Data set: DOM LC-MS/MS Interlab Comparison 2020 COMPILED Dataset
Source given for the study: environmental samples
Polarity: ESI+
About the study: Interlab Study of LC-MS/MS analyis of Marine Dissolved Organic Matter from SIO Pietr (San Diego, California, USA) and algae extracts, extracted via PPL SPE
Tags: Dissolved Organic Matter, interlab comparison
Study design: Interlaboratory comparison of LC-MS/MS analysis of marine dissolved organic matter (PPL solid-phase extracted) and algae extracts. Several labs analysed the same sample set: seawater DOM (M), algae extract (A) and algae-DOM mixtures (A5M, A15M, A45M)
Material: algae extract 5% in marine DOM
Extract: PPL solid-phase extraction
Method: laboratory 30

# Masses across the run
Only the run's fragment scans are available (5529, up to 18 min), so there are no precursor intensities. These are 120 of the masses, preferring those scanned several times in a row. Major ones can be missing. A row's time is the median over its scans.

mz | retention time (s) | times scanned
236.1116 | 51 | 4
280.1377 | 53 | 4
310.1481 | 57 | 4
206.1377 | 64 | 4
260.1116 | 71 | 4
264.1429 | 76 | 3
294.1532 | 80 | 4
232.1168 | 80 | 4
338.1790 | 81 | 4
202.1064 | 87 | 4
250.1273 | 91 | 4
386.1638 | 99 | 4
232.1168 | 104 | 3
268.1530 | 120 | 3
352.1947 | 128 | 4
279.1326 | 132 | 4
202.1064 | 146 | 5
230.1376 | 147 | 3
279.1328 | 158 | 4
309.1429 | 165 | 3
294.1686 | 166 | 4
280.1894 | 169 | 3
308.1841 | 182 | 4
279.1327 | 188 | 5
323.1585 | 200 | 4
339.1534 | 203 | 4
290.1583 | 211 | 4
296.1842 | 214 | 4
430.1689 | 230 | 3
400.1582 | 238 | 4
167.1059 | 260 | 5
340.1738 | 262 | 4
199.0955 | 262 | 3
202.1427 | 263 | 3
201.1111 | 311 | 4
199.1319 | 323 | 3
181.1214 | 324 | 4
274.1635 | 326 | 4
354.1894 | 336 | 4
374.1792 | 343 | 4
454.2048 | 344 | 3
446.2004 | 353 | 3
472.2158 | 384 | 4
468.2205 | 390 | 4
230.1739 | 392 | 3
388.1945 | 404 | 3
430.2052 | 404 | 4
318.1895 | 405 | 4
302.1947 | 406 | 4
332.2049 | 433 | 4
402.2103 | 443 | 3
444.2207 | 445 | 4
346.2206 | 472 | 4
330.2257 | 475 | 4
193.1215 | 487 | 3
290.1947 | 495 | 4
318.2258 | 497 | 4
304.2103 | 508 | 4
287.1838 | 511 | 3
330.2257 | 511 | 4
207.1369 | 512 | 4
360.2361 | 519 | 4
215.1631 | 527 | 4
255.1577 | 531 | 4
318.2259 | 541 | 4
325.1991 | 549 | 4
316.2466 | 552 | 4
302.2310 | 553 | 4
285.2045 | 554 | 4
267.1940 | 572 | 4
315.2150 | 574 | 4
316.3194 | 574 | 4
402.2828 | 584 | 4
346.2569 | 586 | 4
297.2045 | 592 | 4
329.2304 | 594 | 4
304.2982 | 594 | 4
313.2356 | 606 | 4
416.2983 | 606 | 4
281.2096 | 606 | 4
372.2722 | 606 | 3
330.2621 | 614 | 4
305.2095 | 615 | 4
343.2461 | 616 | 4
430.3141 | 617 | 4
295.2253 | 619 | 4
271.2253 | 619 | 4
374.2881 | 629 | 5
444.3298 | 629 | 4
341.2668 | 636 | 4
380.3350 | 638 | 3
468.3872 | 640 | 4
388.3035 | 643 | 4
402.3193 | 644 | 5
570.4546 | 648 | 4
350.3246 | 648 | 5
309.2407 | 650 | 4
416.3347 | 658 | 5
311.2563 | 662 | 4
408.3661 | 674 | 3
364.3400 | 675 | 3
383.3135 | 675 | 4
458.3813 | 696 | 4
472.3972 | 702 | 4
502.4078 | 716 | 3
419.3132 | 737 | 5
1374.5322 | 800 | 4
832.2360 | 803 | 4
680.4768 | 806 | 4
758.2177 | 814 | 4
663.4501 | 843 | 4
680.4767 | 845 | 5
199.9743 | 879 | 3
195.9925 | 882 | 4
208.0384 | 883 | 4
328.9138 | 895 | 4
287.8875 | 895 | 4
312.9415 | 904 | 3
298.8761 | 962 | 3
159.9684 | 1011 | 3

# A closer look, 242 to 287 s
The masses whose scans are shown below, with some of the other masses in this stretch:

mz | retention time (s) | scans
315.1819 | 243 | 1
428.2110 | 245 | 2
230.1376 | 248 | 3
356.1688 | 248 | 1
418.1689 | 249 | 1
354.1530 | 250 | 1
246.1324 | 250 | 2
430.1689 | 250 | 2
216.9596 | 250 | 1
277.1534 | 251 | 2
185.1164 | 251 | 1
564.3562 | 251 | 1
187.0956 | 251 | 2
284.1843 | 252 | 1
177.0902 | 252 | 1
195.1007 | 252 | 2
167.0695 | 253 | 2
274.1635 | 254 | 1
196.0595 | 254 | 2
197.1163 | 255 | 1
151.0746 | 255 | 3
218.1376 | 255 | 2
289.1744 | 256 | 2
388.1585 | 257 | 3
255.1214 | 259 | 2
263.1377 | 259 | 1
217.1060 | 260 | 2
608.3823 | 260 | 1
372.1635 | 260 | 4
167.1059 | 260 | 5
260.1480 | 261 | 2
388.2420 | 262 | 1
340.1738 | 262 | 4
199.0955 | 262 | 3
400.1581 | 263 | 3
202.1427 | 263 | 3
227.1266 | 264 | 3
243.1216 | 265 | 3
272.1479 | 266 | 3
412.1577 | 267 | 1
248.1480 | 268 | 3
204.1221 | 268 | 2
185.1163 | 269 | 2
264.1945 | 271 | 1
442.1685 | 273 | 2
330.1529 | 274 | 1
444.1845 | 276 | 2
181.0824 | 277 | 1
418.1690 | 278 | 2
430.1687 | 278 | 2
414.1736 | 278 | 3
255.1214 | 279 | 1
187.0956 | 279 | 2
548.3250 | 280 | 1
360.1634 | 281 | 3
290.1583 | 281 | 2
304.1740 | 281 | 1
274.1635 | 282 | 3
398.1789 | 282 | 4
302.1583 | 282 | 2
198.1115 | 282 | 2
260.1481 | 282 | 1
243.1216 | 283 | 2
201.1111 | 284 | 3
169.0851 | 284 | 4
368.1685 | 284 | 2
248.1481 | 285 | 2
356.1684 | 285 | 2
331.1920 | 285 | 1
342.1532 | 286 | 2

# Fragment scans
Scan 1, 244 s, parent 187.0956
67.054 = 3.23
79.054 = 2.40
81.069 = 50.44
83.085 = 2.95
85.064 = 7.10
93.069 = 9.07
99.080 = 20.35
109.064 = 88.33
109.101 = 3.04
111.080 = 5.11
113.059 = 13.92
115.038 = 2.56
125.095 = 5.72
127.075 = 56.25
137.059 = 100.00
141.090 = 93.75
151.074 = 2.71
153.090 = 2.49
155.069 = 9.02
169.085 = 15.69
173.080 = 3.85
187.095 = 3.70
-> The ion is C9H15O4+.
Peak assignments:
- 187.095: C9H15O4+ (precursor)
- 169.085: C9H13O3+
- 155.069: C8H11O3+
- 141.090: C8H13O2+
- 137.059: C8H9O2+
- 127.075: C7H11O2+
- 125.095: C8H13O+
- 113.059: C6H9O2+
- 111.080: C7H11O+
- 109.064: C7H9O+
- 99.080: C6H11O+
- 93.069: C7H9+
- 85.064: C5H9O+
- 81.069: C6H9+

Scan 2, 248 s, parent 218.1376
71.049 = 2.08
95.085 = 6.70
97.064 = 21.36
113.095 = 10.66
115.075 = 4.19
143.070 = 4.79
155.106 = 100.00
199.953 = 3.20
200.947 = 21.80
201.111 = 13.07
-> The ion is C10H20NO4+.
Peak assignments:
- 201.111: C10H17O4+
- 155.106: C9H15O2+
- 143.070: C7H11O3+
- 115.075: C6H11O2+
- 113.095: C7H13O+
- 97.064: C6H9O+
- 95.085: C7H11+

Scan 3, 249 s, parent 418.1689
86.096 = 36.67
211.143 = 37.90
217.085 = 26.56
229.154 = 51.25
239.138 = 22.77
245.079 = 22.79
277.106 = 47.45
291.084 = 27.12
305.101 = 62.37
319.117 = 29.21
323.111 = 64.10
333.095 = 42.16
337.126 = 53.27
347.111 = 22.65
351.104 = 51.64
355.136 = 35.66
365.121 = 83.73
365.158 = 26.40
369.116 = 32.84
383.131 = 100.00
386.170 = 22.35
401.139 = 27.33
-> The ion is C18H28NO10+.
Peak assignments:
- 383.131: C18H23O9+
- 369.116: C17H21O9+
- 365.121: C18H21O8+
- 355.136: C17H23O8+
- 347.111: C18H19O7+
- 337.126: C17H21O7+
- 333.095: C17H17O7+
- 323.111: C16H19O7+
- 319.117: C17H19O6+
- 305.101: C16H17O6+
- 291.084: C15H15O6+
- 277.106: C15H17O5+
- 217.085: C13H13O3+

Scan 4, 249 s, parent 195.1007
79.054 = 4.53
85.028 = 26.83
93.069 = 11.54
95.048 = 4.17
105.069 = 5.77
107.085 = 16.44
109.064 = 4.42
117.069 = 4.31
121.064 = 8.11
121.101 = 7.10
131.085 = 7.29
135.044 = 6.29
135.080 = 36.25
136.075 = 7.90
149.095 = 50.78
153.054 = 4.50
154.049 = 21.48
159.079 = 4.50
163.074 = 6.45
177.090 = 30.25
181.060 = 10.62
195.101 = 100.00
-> The ion is C11H15O3+.
Peak assignments:
- 195.101: C11H15O3+ (precursor)
- 177.090: C11H13O2+
- 163.074: C10H11O2+
- 159.079: C11H11O+
- 153.054: C8H9O3+
- 149.095: C10H13O+
- 135.080: C9H11O+
- 135.044: C8H7O2+
- 131.085: C10H11+
- 121.101: C9H13+
- 121.064: C8H9O+
- 117.069: C9H9+
- 109.064: C7H9O+
- 107.085: C8H11+
- 105.069: C8H9+
- 95.048: C6H7O+
- 93.069: C7H9+
- 85.028: C4H5O2+
- 79.054: C6H7+

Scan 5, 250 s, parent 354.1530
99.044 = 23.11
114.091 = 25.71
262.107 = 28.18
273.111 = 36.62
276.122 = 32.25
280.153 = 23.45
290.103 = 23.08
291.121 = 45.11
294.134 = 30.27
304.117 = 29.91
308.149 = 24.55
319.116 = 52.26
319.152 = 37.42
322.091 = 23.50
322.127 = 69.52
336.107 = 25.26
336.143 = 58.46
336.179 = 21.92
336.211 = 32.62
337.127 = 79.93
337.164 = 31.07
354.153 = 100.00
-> The ion is C17H24NO7+.
Peak assignments:
- 354.153: C17H24NO7+ (precursor)
- 337.127: C17H21O7+
- 322.127: C16H20NO6+
- 319.116: C17H19O6+
- 304.117: C16H18NO5+
- 291.121: C16H19O5+
- 280.153: C15H22NO4+
- 276.122: C15H18NO4+
- 273.111: C16H17O4+
- 262.107: C14H16NO4+
- 114.091: C6H12NO+
- 99.044: C5H7O2+

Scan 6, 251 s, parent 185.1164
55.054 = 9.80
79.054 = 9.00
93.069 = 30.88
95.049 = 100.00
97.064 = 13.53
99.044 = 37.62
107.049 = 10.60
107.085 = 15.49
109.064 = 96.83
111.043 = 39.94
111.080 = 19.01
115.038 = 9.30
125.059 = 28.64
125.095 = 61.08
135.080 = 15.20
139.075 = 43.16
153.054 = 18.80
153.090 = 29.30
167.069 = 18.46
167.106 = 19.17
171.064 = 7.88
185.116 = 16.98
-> Likely formula C10H16O3 ([M+H]+, ion C10H17O3+).
Peak assignments:
- 185.116: C10H17O3+ (precursor)
- 167.106: C10H15O2+
- 153.090: C9H13O2+
- 139.075: C8H11O2+
- 135.080: C9H11O+
- 125.095: C8H13O+
- 125.059: C7H9O2+
- 115.038: C5H7O3+
- 111.080: C7H11O+
- 111.043: C6H7O2+
- 109.064: C7H9O+
- 107.085: C8H11+
- 107.049: C7H7O+
- 99.044: C5H7O2+
- 97.064: C6H9O+
- 95.049: C6H7O+
- 93.069: C7H9+
- 79.054: C6H7+
- 55.054: C4H7+

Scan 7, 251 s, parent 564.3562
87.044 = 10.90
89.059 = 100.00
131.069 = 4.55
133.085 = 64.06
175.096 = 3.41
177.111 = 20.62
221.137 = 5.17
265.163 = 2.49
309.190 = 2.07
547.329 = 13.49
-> dodecaethylene glycol, C24H50O13, [M+NH4]+, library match (level 2). SMILES OCCOCCOCCOCCOCCOCCOCCOCCOCCOCCOCCOCCO.
Peak assignments:
- 547.329: C24H51O13+
- 265.163: C12H25O6+ (*CCOCCOCCOCCOCCOCCO)
- 221.137: C10H21O5+ (*CCOCCOCCOCCOCCO)
- 177.111: C8H17O4+ (*CCOCCOCCOCCO)
- 175.096: C8H15O4+
- 133.085: C6H13O3+ (*CCOCCOCCO)
- 131.069: C6H11O3+
- 89.059: C4H9O2+ (*CCOCCO)
- 87.044: C4H7O2+

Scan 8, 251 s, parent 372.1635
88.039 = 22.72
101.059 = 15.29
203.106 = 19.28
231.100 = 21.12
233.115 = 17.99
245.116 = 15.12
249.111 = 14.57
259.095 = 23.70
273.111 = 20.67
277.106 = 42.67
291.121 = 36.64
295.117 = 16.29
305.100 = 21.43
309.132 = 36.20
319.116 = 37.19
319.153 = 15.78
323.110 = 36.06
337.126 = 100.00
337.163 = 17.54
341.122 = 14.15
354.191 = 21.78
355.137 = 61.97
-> The ion is C17H26NO8+.
Peak assignments:
- 355.137: C17H23O8+
- 341.122: C16H21O8+
- 337.126: C17H21O7+
- 323.110: C16H19O7+
- 319.116: C17H19O6+
- 309.132: C16H21O6+
- 305.100: C16H17O6+
- 295.117: C15H19O6+
- 291.121: C16H19O5+
- 277.106: C15H17O5+
- 273.111: C16H17O4+
- 259.095: C15H15O4+
- 249.111: C14H17O4+
- 245.116: C15H17O3+
- 233.115: C14H17O3+
- 231.100: C14H15O3+
- 203.106: C13H15O2+
- 101.059: C5H9O2+

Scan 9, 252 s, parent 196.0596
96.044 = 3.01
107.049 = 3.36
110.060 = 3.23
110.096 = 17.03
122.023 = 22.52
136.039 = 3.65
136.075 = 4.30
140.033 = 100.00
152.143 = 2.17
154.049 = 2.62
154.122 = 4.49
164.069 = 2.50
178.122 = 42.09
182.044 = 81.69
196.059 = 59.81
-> Likely formula C9H9NO4 ([M+H]+, ion C9H10NO4+).
Peak assignments:
- 196.059: C9H10NO4+ (precursor)
- 182.044: C8H8NO4+
- 140.033: C6H6NO3+
- 122.023: C6H4NO2+
Candidates for C9H9NO4 [M+H]+, with the chance of each:
- COC(=O)c1cccc(C(=O)OC)n1: 0.37
- not listed: 0.63

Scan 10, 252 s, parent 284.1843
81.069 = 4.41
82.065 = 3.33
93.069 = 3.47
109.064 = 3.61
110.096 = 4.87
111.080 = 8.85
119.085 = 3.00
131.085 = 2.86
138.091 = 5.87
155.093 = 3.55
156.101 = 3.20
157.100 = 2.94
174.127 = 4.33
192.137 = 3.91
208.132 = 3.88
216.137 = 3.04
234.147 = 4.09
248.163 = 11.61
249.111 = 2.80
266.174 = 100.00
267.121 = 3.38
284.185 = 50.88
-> The ion is C15H26NO4+.
Peak assignments:
- 284.185: C15H26NO4+ (precursor)
- 266.174: C15H24NO3+
- 248.163: C15H22NO2+
- 234.147: C14H20NO2+
- 174.127: C12H16N+
- 138.091: C8H12NO+
- 111.080: C7H11O+
- 110.096: C7H12N+
- 81.069: C6H9+

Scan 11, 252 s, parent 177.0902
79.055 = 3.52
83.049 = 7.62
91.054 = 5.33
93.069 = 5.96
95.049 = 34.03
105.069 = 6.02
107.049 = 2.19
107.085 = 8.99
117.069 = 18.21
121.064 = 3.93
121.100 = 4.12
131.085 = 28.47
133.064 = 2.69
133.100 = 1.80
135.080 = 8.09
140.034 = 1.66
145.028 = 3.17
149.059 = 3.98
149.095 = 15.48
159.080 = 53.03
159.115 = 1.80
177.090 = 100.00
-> The ion is C11H13O2+.
Peak assignments:
- 177.090: C11H13O2+ (precursor)
- 159.080: C11H11O+
- 149.095: C10H13O+
- 149.059: C9H9O2+
- 135.080: C9H11O+
- 133.064: C9H9O+
- 131.085: C10H11+
- 121.100: C9H13+
- 121.064: C8H9O+
- 117.069: C9H9+
- 107.085: C8H11+
- 107.049: C7H7O+
- 105.069: C8H9+
- 95.049: C6H7O+
- 93.069: C7H9+
- 91.054: C7H7+
- 83.049: C5H7O+
- 79.055: C6H7+

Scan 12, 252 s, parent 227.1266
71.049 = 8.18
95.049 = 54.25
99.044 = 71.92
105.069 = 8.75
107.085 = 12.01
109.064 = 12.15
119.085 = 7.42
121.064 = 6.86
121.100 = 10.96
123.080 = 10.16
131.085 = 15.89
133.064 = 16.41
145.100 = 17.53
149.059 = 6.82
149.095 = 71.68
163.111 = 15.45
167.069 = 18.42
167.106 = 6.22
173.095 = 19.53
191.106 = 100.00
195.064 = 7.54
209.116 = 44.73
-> Likely formula C12H18O4 ([M+H]+, ion C12H19O4+).
Peak assignments:
- 209.116: C12H17O3+
- 191.106: C12H15O2+
- 173.095: C12H13O+
- 167.106: C10H15O2+
- 167.069: C9H11O3+
- 163.111: C11H15O+
- 149.095: C10H13O+
- 149.059: C9H9O2+
- 145.100: C11H13+
- 133.064: C9H9O+
- 131.085: C10H11+
- 123.080: C8H11O+
- 121.100: C9H13+
- 121.064: C8H9O+
- 119.085: C9H11+
- 109.064: C7H9O+
- 107.085: C8H11+
- 105.069: C8H9+
- 99.044: C5H7O2+
- 95.049: C6H7O+
- 71.049: C4H7O+

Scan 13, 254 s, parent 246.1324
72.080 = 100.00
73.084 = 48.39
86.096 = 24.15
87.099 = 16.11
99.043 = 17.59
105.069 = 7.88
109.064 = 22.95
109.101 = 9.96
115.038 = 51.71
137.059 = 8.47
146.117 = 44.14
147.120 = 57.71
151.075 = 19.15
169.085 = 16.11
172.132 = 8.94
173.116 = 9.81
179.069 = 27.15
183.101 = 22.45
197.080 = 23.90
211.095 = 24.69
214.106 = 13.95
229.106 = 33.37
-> The ion is C11H20NO5+.
Peak assignments:
- 229.106: C11H17O5+
- 214.106: C10H16NO4+
- 211.095: C11H15O4+
- 197.080: C10H13O4+
- 183.101: C10H15O3+
- 179.069: C10H11O3+
- 173.116: C9H17O3+
- 172.132: C9H18NO2+
- 169.085: C9H13O3+
- 151.075: C9H11O2+
- 146.117: C7H16NO2+
- 137.059: C8H9O2+
- 115.038: C5H7O3+
- 109.101: C8H13+
- 109.064: C7H9O+
- 105.069: C8H9+
- 99.043: C5H7O2+
- 86.096: C5H12N+
- 72.080: C4H10N+

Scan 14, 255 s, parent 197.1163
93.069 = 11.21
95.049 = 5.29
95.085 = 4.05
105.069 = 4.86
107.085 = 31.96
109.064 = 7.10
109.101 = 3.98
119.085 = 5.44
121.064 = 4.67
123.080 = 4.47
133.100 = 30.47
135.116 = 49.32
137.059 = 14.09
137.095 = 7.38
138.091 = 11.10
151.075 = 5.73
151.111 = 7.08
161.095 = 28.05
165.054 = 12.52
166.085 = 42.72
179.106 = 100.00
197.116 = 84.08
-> Loliolide, C11H16O3, [M+H]+, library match (level 2). SMILES C1C(O)CC(C)(C)C2=CC(=O)OC12C. (Organoheterocyclic compounds > Benzofurans).
Peak assignments:
- 197.116: C11H17O3+ (precursor)
- 179.106: C11H15O2+
- 161.095: C11H13O+
- 151.111: C10H15O+
- 151.075: C9H11O2+
- 137.095: C9H13O+
- 137.059: C8H9O2+
- 135.116: C10H15+
- 133.100: C10H13+
- 123.080: C8H11O+
- 121.064: C8H9O+
- 119.085: C9H11+
- 109.101: C8H13+
- 109.064: C7H9O+
- 107.085: C8H11+
- 105.069: C8H9+
- 95.085: C7H11+
- 95.049: C6H7O+
- 93.069: C7H9+

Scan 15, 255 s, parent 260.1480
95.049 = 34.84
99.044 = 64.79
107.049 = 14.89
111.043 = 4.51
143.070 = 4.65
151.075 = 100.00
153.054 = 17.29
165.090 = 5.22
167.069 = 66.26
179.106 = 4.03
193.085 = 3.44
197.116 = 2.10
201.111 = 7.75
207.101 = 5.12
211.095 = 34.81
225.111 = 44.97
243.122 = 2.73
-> The ion is C12H22NO5+.
Peak assignments:
- 225.111: C12H17O4+
- 211.095: C11H15O4+
- 207.101: C12H15O3+
- 201.111: C10H17O4+
- 179.106: C11H15O2+
- 167.069: C9H11O3+
- 165.090: C10H13O2+
- 151.075: C9H11O2+
- 143.070: C7H11O3+
- 111.043: C6H7O2+
- 107.049: C7H7O+
- 99.044: C5H7O2+
- 95.049: C6H7O+

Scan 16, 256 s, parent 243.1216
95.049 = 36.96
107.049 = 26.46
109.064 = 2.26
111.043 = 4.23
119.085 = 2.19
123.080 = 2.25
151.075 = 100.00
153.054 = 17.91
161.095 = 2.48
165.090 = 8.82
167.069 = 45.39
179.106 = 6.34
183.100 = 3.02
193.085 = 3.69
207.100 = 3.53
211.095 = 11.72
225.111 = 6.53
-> Likely formula C12H18O5 ([M+H]+, ion C12H19O5+).
Peak assignments:
- 225.111: C12H17O4+
- 211.095: C11H15O4+
- 179.106: C11H15O2+
- 167.069: C9H11O3+
- 165.090: C10H13O2+
- 153.054: C8H9O3+
- 151.075: C9H11O2+
- 111.043: C6H7O2+
- 107.049: C7H7O+
- 95.049: C6H7O+
Candidates for C12H18O5 [M+H]+, with the chance of each:
- COC(=O)C1=COC(C)C2C(C)OC(O)CC12: 0.09
- COC(=O)C1=COC(OC)C2C1CCC2(C)O: 0.04
- not listed: 0.87

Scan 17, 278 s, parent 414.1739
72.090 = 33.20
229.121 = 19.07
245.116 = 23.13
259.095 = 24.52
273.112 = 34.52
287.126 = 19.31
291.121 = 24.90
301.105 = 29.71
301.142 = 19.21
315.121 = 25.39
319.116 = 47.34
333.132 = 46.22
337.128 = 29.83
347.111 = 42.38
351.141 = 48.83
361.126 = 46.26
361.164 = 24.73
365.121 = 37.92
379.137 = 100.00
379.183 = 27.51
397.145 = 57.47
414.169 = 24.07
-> Likely formula C19H24O9 ([M+NH4]+, ion C19H28NO9+).
Peak assignments:
- 414.169: C19H28NO9+ (precursor)
- 379.137: C19H23O8+
- 365.121: C18H21O8+
- 361.126: C19H21O7+
- 351.141: C18H23O7+
- 347.111: C18H19O7+
- 333.132: C18H21O6+
- 319.116: C17H19O6+
- 315.121: C18H19O5+
- 301.142: C18H21O4+
- 301.105: C17H17O5+
- 291.121: C16H19O5+
- 287.126: C17H19O4+
- 245.116: C15H17O3+
- 229.121: C15H17O2+

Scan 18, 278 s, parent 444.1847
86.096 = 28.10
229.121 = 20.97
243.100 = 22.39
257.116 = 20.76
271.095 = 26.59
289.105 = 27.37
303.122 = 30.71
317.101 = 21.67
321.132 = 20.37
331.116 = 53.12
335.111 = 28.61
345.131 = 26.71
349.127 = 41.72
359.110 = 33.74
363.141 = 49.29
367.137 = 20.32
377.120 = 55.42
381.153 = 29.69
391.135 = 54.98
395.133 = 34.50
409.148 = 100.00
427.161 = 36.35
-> The ion is C20H30NO10+.
Peak assignments:
- 409.148: C20H25O9+
- 381.153: C19H25O8+
- 377.120: C19H21O8+
- 367.137: C18H23O8+
- 363.141: C19H23O7+
- 359.110: C19H19O7+
- 349.127: C18H21O7+
- 345.131: C19H21O6+
- 335.111: C17H19O7+
- 331.116: C18H19O6+
- 321.132: C17H21O6+
- 317.101: C17H17O6+
- 303.122: C17H19O5+
- 243.100: C15H15O3+
- 229.121: C15H17O2+

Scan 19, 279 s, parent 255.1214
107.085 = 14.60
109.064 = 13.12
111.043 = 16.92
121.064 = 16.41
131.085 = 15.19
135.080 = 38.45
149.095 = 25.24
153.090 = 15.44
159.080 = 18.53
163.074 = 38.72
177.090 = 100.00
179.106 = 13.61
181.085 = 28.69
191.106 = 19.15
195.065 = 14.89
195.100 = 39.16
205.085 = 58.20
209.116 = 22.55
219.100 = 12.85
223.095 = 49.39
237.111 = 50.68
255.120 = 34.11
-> The ion is C13H19O5+.
Peak assignments:
- 255.120: C13H19O5+ (precursor)
- 237.111: C13H17O4+
- 223.095: C12H15O4+
- 219.100: C13H15O3+
- 209.116: C12H17O3+
- 205.085: C12H13O3+
- 195.100: C11H15O3+
- 195.065: C10H11O4+
- 191.106: C12H15O2+
- 181.085: C10H13O3+
- 179.106: C11H15O2+
- 177.090: C11H13O2+
- 163.074: C10H11O2+
- 159.080: C11H11O+
- 153.090: C9H13O2+
- 149.095: C10H13O+
- 135.080: C9H11O+
- 131.085: C10H11+
- 121.064: C8H9O+
- 111.043: C6H7O2+
- 109.064: C7H9O+
- 107.085: C8H11+

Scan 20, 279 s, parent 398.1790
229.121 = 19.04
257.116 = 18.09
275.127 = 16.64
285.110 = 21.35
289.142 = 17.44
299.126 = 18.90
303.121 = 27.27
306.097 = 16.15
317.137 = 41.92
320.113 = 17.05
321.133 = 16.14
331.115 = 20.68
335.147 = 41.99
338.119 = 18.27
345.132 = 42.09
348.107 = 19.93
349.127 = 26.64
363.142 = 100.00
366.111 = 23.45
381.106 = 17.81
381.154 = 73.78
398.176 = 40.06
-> Likely formula C19H24O8 ([M+NH4]+, ion C19H28NO8+).
Peak assignments:
- 398.176: C19H28NO8+ (precursor)
- 363.142: C19H23O7+
- 345.132: C19H21O6+
- 335.147: C18H23O6+
- 331.115: C18H19O6+
- 317.137: C18H21O5+
- 303.121: C17H19O5+
- 299.126: C18H19O4+
- 289.142: C17H21O4+
- 285.110: C17H17O4+
- 275.127: C16H19O4+
- 257.116: C16H17O3+
- 229.121: C15H17O2+

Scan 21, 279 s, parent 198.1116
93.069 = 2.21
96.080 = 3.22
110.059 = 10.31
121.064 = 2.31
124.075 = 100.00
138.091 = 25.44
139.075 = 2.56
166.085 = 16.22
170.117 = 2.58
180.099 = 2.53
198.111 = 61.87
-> Likely formula C10H15NO3 ([M+H]+, ion C10H16NO3+).
Peak assignments:
- 198.111: C10H16NO3+ (precursor)
- 166.085: C9H12NO2+
- 138.091: C8H12NO+
- 124.075: C7H10NO+
- 110.059: C6H8NO+

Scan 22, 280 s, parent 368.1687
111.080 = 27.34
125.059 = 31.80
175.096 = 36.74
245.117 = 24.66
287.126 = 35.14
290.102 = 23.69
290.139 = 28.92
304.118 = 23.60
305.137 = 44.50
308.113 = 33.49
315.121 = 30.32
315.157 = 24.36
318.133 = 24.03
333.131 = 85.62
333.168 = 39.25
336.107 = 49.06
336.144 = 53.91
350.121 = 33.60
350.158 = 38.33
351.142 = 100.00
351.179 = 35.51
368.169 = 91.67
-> The ion is C18H26NO7+.
Peak assignments:
- 368.169: C18H26NO7+ (precursor)
- 351.142: C18H23O7+
- 350.158: C18H24NO6+
- 333.131: C18H21O6+
- 318.133: C17H20NO5+
- 315.121: C18H19O5+
- 305.137: C17H21O5+
- 287.126: C17H19O4+
- 245.117: C15H17O3+
- 175.096: C8H15O4+
- 125.059: C7H9O2+
- 111.080: C7H11O+

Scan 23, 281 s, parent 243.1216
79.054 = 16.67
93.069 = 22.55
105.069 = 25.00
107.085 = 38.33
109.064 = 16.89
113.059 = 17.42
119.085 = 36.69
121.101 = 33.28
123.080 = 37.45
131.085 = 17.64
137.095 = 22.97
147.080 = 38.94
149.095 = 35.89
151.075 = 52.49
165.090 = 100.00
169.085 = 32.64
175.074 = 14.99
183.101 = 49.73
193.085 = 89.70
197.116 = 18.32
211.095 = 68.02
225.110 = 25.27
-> Likely formula C12H18O5 ([M+H]+, ion C12H19O5+).
Peak assignments:
- 225.110: C12H17O4+
- 211.095: C11H15O4+
- 197.116: C11H17O3+
- 193.085: C11H13O3+
- 183.101: C10H15O3+
- 175.074: C11H11O2+
- 169.085: C9H13O3+
- 165.090: C10H13O2+
- 151.075: C9H11O2+
- 149.095: C10H13O+
- 147.080: C10H11O+
- 137.095: C9H13O+
- 131.085: C10H11+
- 123.080: C8H11O+
- 121.101: C9H13+
- 119.085: C9H11+
- 113.059: C6H9O2+
- 109.064: C7H9O+
- 107.085: C8H11+
- 105.069: C8H9+
- 93.069: C7H9+
- 79.054: C6H7+

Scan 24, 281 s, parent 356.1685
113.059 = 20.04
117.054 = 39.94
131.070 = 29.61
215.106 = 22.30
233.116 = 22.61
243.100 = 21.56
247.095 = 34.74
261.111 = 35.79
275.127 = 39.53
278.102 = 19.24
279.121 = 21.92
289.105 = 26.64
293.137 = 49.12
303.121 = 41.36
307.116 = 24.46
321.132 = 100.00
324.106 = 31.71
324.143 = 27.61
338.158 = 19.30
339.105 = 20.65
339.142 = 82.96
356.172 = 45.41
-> The ion is C17H26NO7+.
Peak assignments:
- 356.172: C17H26NO7+ (precursor)
- 339.142: C17H23O7+
- 338.158: C17H24NO6+
- 321.132: C17H21O6+
- 307.116: C16H19O6+
- 303.121: C17H19O5+
- 293.137: C16H21O5+
- 289.105: C16H17O5+
- 279.121: C15H19O5+
- 275.127: C16H19O4+
- 261.111: C15H17O4+
- 247.095: C14H15O4+
- 243.100: C15H15O3+
- 233.116: C14H17O3+
- 215.106: C14H15O2+
- 131.070: C6H11O3+
- 117.054: C5H9O3+
- 113.059: C6H9O2+

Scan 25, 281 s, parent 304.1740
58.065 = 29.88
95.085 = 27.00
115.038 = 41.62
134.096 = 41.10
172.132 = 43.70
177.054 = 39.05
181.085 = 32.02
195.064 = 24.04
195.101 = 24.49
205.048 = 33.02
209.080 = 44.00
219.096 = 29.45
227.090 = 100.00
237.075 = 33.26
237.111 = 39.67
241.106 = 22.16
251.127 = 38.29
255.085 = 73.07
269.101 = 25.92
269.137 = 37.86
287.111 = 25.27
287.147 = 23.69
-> The ion is C14H26NO6+.
Peak assignments:
- 287.147: C14H23O6+
- 269.137: C14H21O5+
- 251.127: C14H19O4+
- 241.106: C12H17O5+
- 237.111: C13H17O4+
- 227.090: C11H15O5+
- 209.080: C11H13O4+
- 195.101: C11H15O3+
- 172.132: C9H18NO2+
- 115.038: C5H7O3+
- 95.085: C7H11+

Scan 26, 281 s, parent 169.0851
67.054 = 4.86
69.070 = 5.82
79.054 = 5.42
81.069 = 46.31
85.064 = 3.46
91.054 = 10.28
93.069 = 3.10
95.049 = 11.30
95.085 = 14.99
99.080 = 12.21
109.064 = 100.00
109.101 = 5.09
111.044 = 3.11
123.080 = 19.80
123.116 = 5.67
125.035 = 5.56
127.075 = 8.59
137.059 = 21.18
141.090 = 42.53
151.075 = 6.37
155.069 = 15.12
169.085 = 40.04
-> The ion is C9H13O3+.
Peak assignments:
- 169.085: C9H13O3+ (precursor)
- 155.069: C8H11O3+
- 151.075: C9H11O2+
- 141.090: C8H13O2+
- 137.059: C8H9O2+
- 127.075: C7H11O2+
- 123.080: C8H11O+
- 109.064: C7H9O+
- 99.080: C6H11O+
- 95.085: C7H11+
- 95.049: C6H7O+
- 91.054: C7H7+
- 81.069: C6H9+
- 79.054: C6H7+
- 69.070: C5H9+
- 67.054: C5H7+

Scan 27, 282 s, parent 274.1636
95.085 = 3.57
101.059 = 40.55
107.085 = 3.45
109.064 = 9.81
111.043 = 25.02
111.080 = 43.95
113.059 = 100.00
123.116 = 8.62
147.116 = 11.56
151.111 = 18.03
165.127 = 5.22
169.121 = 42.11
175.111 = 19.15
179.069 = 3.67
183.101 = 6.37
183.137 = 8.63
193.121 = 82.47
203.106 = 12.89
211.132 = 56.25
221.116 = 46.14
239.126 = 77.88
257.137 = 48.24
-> The ion is C13H24NO5+.
Peak assignments:
- 257.137: C13H21O5+
- 239.126: C13H19O4+
- 221.116: C13H17O3+
- 211.132: C12H19O3+
- 203.106: C13H15O2+
- 193.121: C12H17O2+
- 183.137: C11H19O2+
- 183.101: C10H15O3+
- 175.111: C12H15O+
- 169.121: C10H17O2+
- 165.127: C11H17O+
- 151.111: C10H15O+
- 147.116: C11H15+
- 123.116: C9H15+
- 113.059: C6H9O2+
- 111.080: C7H11O+
- 111.043: C6H7O2+
- 109.064: C7H9O+
- 101.059: C5H9O2+

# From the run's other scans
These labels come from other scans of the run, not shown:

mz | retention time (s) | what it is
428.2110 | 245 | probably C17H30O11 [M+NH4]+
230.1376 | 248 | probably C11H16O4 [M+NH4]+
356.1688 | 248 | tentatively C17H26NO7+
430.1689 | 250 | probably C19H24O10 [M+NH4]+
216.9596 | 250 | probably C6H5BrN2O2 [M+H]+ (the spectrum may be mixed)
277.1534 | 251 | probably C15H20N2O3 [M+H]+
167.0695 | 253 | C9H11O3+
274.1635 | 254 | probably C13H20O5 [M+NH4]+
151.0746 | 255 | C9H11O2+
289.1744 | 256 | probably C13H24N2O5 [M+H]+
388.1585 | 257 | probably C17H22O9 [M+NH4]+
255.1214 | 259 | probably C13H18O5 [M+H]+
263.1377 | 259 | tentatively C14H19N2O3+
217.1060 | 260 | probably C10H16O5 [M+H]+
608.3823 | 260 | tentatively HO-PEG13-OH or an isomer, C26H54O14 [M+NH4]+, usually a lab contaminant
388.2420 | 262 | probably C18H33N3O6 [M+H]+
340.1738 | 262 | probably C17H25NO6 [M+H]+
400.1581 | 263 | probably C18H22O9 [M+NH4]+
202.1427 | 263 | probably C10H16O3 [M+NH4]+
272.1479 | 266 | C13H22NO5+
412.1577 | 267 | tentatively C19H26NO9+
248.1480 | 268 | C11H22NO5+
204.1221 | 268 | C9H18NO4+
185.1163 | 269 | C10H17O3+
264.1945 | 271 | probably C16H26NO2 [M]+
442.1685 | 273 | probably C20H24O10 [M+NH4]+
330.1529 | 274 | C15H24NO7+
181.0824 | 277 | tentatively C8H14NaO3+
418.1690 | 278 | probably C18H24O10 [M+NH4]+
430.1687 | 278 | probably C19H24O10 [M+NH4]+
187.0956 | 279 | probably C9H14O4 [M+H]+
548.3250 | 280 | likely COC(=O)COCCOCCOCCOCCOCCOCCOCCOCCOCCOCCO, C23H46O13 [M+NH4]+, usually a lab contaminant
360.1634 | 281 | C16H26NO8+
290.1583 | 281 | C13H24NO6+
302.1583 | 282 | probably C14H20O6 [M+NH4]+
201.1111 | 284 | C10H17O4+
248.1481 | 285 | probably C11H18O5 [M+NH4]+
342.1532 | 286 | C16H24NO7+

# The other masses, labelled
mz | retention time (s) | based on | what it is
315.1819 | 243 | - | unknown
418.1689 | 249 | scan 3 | C18H28NO10+
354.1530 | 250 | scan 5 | C17H24NO7+
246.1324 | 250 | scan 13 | C11H20NO5+
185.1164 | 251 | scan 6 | probably C10H16O3 [M+H]+
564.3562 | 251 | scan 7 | putatively dodecaethylene glycol, C24H50O13 [M+NH4]+, usually a lab contaminant
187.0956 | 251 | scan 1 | C9H15O4+
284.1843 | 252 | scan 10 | C15H26NO4+
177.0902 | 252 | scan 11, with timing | probably [M+H-2H2O]+ of the molecule that gives 230.1376 (C11H16O4)
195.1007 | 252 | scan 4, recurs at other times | C11H15O3+ (perhaps background, or a peak's tail)
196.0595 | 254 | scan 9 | probably C9H9NO4 [M+H]+
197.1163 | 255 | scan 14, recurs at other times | putatively Loliolide, C11H16O3 [M+H]+ (perhaps background, or a peak's tail)
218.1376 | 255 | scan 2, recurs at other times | C10H20NO4+ (perhaps background, or a peak's tail)
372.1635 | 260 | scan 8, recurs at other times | C17H26NO8+ (perhaps background, or a peak's tail)
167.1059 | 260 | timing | probably [M+H-H2O]+ of the molecule that gives 202.1427 (C10H16O3)
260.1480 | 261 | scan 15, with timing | probably [M+NH4]+ of the molecule that gives 243.1216 (C12H18O5)
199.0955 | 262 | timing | probably [M+H-H2O]+ of the molecule that gives 217.1060 (C10H16O5)
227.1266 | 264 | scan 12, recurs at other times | probably C12H18O4 [M+H]+ (perhaps background, or a peak's tail)
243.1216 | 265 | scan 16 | probably C12H18O5 [M+H]+
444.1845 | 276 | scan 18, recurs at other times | C20H30NO10+ (perhaps background, or a peak's tail)
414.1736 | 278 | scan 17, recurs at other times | probably C19H24O9 [M+NH4]+ (perhaps background, or a peak's tail)
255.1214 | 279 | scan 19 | C13H19O5+
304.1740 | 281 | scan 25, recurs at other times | C14H26NO6+ (perhaps background, or a peak's tail)
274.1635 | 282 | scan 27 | C13H24NO5+
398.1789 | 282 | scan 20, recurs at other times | probably C19H24O8 [M+NH4]+ (perhaps background, or a peak's tail)
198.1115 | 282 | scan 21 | probably C10H15NO3 [M+H]+
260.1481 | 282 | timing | probably [M+NH4]+ of the molecule that gives 243.1216 (C12H18O5)
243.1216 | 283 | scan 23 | probably C12H18O5 [M+H]+
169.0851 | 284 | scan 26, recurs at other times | C9H13O3+ (perhaps background, or a peak's tail)
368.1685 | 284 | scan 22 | C18H26NO7+
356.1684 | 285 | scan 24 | C17H26NO7+
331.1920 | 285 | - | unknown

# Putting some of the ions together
- At 248 s, 2 masses probably come from one molecule, C11H16O4: 230.1376 [M+NH4]+ and 177.0902 [M+H-2H2O]+.
- At 260 s, 2 masses probably come from one molecule, C10H16O5: 217.1060 [M+H]+ and 199.0955 [M+H-H2O]+.
- At 263 s, 2 masses probably come from one molecule, C10H16O3: 202.1427 [M+NH4]+ and 167.1059 [M+H-H2O]+.
- At 265 s, 2 masses probably come from one molecule, C12H18O5: 243.1216 [M+H]+ and 260.1480 [M+NH4]+.
- At 283 s, 2 masses probably come from one molecule, C12H18O5: 243.1216 [M+H]+ and 260.1481 [M+NH4]+.